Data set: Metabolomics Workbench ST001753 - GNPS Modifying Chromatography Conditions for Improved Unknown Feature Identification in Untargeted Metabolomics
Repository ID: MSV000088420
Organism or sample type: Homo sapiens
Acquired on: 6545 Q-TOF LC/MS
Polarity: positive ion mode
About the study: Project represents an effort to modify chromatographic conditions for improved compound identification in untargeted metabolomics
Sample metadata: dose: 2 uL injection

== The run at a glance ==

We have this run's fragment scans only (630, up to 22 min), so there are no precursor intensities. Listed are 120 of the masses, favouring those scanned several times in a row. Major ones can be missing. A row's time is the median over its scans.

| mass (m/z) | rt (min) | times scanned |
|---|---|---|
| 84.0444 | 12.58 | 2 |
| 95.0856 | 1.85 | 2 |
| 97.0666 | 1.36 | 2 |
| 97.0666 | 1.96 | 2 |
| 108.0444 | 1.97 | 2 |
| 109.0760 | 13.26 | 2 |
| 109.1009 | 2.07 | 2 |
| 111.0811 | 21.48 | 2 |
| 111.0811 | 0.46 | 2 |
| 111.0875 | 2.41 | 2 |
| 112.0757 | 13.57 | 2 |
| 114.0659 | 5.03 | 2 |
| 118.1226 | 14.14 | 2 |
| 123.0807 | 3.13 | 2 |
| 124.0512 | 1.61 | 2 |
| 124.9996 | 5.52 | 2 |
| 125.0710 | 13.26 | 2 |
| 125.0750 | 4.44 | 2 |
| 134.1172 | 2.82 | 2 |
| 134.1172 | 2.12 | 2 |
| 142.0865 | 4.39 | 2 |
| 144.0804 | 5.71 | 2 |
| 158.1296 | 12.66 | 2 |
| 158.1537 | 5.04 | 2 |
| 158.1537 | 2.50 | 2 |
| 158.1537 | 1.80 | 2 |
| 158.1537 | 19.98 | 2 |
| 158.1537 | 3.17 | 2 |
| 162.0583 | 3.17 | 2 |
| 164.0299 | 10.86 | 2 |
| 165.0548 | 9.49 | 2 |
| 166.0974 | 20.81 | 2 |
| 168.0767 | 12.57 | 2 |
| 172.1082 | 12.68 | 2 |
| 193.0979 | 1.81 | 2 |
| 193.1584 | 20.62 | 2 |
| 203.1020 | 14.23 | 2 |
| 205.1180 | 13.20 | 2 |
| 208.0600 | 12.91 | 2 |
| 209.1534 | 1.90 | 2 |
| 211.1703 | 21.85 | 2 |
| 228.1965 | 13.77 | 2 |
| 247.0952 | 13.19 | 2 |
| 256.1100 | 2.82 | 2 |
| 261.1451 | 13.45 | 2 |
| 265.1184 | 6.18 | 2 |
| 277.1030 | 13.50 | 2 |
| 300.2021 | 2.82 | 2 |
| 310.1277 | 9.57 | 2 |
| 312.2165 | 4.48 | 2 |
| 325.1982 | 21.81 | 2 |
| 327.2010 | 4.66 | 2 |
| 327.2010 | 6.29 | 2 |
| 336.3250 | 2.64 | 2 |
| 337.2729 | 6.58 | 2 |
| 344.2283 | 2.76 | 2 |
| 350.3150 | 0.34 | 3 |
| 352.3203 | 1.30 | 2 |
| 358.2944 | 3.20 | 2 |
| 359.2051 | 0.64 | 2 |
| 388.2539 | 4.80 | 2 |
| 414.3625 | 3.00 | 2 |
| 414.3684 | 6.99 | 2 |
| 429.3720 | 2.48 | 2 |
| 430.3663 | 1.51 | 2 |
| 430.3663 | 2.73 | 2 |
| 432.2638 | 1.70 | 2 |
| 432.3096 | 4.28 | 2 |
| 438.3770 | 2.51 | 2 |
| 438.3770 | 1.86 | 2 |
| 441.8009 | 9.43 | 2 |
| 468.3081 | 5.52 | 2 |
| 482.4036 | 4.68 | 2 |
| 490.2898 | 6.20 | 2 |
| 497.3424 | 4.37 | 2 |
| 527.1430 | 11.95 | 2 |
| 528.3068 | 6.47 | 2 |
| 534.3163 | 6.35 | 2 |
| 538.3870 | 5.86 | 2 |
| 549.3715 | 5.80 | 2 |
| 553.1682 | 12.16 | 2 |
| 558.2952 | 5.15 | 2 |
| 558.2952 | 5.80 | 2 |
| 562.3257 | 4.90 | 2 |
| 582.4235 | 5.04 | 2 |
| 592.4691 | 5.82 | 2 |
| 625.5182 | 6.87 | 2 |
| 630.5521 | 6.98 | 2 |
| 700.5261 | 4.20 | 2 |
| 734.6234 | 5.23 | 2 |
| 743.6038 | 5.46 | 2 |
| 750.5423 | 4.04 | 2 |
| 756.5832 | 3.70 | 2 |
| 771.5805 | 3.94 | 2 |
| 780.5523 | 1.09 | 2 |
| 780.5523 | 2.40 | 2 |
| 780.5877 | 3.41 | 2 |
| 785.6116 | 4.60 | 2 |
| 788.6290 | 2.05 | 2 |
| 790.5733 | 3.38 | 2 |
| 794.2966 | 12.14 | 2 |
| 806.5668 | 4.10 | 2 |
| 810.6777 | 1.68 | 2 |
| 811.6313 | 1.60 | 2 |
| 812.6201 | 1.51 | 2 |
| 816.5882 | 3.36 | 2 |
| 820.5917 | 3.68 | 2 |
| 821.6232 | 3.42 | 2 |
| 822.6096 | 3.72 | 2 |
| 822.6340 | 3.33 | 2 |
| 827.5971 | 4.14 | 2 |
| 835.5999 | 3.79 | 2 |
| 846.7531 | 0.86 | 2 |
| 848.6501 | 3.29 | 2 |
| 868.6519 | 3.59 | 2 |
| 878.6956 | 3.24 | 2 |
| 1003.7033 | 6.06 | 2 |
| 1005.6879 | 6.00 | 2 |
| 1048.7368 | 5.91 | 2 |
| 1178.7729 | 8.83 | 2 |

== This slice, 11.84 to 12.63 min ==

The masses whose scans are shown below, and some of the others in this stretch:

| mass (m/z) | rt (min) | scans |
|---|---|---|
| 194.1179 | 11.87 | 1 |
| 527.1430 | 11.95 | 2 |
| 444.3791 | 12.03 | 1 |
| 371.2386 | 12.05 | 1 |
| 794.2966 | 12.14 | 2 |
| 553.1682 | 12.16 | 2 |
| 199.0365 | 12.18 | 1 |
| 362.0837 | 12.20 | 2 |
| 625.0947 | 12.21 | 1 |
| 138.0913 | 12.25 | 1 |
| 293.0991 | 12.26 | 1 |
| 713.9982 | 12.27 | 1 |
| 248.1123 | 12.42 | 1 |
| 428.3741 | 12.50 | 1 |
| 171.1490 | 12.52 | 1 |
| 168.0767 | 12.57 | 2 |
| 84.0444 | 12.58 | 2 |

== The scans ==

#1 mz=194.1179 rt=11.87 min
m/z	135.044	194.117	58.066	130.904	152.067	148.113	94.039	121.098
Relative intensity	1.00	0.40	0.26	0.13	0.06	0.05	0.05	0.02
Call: The ion is C11H16NO2+.
Assigned peaks: 135.044 = C8H7O2+; 148.113 = C10H14N+; 194.117 = C11H16NO2+ precursor

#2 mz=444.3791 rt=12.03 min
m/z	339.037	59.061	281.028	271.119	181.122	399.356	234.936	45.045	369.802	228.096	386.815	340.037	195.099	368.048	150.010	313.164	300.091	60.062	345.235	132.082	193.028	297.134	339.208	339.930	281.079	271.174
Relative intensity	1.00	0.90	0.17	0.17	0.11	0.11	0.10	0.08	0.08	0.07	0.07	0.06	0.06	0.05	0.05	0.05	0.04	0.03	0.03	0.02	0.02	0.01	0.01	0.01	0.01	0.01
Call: Mass differences fit CH3NO to 399.356. Fragments with one fitting formula: 59.061 C2H7N2+. No formula scored well. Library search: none.

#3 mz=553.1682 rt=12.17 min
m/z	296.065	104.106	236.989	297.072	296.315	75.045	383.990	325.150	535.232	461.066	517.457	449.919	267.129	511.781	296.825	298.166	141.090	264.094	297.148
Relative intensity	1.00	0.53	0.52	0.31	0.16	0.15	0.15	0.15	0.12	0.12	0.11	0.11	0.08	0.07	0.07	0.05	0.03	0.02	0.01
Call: Fragments with one fitting formula: 104.106 C5H14NO+, 75.045 C3H7O2+. No formula scored well. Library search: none.

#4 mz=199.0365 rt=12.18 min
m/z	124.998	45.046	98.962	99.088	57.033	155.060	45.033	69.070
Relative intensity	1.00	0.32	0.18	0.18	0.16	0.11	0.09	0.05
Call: Fragments with one fitting formula: 57.033 C3H5O+, 45.033 C2H5O+. No formula scored well. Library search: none.

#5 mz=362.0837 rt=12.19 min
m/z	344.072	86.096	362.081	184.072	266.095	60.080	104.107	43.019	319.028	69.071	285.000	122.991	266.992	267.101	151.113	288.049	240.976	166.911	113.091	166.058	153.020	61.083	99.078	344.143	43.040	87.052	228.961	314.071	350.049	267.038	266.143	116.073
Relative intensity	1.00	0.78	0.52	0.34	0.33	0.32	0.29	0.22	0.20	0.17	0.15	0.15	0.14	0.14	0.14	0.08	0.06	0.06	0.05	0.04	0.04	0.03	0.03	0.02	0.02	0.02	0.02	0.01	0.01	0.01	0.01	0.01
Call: Mass differences fit H2O to 344.072. Fragments with one fitting formula: 151.113 C10H15O+, 104.107 C5H14NO+, 86.096 C5H12N+, 60.080 C3H10N+, 43.019 C2H3O+. Candidate ion formulas, none certain: C13H20N3O5S2+ 0.18. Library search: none.

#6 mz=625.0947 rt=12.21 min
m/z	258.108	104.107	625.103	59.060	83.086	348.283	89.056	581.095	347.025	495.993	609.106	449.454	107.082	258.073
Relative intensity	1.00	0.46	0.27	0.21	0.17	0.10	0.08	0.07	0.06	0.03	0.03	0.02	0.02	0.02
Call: Fragments with one fitting formula: 104.107 C5H14NO+, 83.086 C6H11+, 59.060 C2H7N2+. No formula scored well. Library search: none.

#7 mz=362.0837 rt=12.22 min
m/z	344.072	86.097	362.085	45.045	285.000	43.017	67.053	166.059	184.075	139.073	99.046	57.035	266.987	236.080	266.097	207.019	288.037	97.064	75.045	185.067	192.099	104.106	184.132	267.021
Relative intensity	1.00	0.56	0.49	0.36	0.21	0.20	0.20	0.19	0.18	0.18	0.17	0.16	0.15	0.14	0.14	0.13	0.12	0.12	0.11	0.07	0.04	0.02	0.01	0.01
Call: Mass differences fit H2O to 344.072. Candidate ion formulas, none certain: C12H16N3O10+ 0.82. If right, neutral C12H15N3O10, [M+H]+. Under C12H16N3O10+: peaks explained: 344.072 C12H14N3O9+, 285.000 C9H5N2O9+, 97.064 C6H9O+, 86.097 C5H12N+, 75.045 C3H7O2+, 67.053 C5H7+, 43.017 C2H3O+. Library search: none.

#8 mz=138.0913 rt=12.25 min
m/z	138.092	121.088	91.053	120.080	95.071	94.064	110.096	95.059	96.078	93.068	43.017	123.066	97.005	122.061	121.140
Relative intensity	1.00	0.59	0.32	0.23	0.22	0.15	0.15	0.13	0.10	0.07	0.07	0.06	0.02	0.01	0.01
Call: Likely formula C8H11NO ([M+H]+, ion C8H12NO+).
Assigned peaks: 43.017 = C2H3O+; 91.053 = C7H7+; 94.064 = C6H8N+; 110.096 = C7H12N+; 120.080 = C8H10N+; 121.088 = C8H11N+•; 138.092 = C8H12NO+ precursor
Possible structures (probability): 2,4,6-Trimethylpyridine 1-oxide, Cc1cc(C)[n+]([O-])c(C)c1 as [M+H]+ (0.12); 1-hydroxy-2,4,5-trimethylpyridin-1-ium, Cc1cc(C)[n+](O)cc1C as [M]+ (0.12); 1-hydroxy-2,3,6-trimethylpyridin-1-ium, Cc1ccc(C)[n+](O)c1C as [M]+ (0.09); 1-hydroxy-2,3,4-trimethylpyridin-1-ium, Cc1cc[n+](O)c(C)c1C as [M]+ (0.07); 2,3,5-trimethyl-1-oxidopyridin-1-ium, Cc1cc(C)c(C)[n+]([O-])c1 as [M+H]+ (0.04); not listed (0.56)

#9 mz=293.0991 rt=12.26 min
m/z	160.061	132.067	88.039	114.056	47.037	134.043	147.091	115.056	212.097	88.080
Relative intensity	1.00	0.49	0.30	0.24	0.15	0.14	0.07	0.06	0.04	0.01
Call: [M+H]+ of C10H16N2O8: EDTA, O=C(O)CN(CCN(CC(=O)O)CC(=O)O)CC(=O)O, or an isomer much like it. Class: Carboxylic acids and derivatives.
Assigned peaks: 88.039 = C3H6NO2+; 147.091 = C9H11N2+; 160.061 = C6H10NO4+
Possible structures for C10H16N2O8 [M+H]+ (probability): EDTA, O=C(O)CN(CCN(CC(=O)O)CC(=O)O)CC(=O)O (0.45); not listed (0.55)

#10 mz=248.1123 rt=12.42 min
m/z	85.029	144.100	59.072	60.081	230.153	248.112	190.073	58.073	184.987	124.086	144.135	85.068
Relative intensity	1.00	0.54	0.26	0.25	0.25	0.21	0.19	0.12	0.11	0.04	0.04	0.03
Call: Level 3: CAR 3:1;O2 | C10H17NO6 | [M+H]+.
Assigned peaks: 60.081 = C3H10N+; 85.029 = C4H5O2+; 248.112 = C10H18NO6+ precursor

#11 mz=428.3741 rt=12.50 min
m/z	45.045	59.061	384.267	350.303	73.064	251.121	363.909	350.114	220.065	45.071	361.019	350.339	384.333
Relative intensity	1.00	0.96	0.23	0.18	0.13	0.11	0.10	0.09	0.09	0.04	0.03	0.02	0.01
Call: Best ion formula, uncertain: C25H50NO4+. Much of the strong signal is not assigned to this ion.

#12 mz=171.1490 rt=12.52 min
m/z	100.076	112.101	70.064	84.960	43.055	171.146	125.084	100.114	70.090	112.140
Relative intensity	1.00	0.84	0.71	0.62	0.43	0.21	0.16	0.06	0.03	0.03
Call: Likely formula C9H18N2O ([M+H]+, ion C9H19N2O+).
Assigned peaks: 43.055 = C3H7+; 70.064 = C4H8N+; 100.076 = C5H10NO+

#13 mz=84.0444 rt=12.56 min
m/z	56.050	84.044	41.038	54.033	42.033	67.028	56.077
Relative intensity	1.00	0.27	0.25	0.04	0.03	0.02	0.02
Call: The ion is C4H6NO+.
Assigned peaks: 41.038 = C3H5+; 56.050 = C3H6N+; 84.044 = C4H6NO+ precursor

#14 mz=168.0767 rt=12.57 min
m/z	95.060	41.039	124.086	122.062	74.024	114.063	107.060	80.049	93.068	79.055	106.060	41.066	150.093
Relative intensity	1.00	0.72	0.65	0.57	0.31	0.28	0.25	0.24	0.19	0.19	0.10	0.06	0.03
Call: Best structure, with high confidence: Spinacine, O=C(O)C1Cc2[nH]cnc2CN1 (C7H9N3O2, [M+H]+). Class: Carboxylic acids and derivatives.
Assigned peaks: 41.039 = C3H5+; 74.024 = C2H4NO2+; 79.055 = C6H7+; 80.049 = C5H6N+; 95.060 = C5H7N2+; 107.060 = C6H7N2+; 124.086 = C6H10N3+
Possible structures for C7H9N3O2 [M+H]+ (probability): Spinacine, O=C(O)C1Cc2[nH]cnc2CN1 (0.91); not listed (0.09)

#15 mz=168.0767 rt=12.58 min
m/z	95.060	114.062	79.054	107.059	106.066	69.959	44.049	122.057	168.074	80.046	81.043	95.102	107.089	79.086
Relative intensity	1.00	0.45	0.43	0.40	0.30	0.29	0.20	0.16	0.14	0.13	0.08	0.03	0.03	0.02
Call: Likely formula C7H9N3O2 ([M+H]+, ion C7H10N3O2+).
Assigned peaks: 44.049 = C2H6N+; 79.054 = C6H7+; 95.060 = C5H7N2+
Possible structures for C7H9N3O2 [M+H]+ (probability): Spinacine, O=C(O)C1Cc2[nH]cnc2CN1 (0.39); O=C(O)C1Cc2cn[nH]c2CN1 (0.04); not listed (0.57)

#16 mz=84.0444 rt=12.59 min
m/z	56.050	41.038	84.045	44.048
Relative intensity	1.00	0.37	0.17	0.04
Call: Likely formula C4H5NO ([M+H]+, ion C4H6NO+).
Assigned peaks: 41.038 = C3H5+; 56.050 = C3H6N+; 84.045 = C4H6NO+ precursor

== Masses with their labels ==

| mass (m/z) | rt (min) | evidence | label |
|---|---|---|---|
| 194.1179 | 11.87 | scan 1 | C11H16NO2+ |
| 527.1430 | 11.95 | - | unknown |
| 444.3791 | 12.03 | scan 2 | unknown |
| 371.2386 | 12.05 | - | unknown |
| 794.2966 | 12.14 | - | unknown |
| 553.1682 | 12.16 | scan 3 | unknown |
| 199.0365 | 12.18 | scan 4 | unknown |
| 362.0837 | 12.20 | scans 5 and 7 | unknown |
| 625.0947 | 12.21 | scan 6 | unknown |
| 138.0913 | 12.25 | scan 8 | probably C8H11NO [M+H]+ |
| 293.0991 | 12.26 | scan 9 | EDTA or an isomer, C10H16N2O8 [M+H]+, usually a lab contaminant |
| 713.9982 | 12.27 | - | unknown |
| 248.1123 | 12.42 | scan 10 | CAR 3:1;O2, C10H17NO6 [M+H]+ |
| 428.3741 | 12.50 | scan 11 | tentatively C25H50NO4+ (the spectrum may be mixed) |
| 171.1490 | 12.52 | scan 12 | probably C9H18N2O [M+H]+ |
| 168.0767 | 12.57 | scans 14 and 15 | Spinacine, C7H9N3O2 [M+H]+ |
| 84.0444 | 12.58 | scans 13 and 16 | probably C4H5NO [M+H]+ |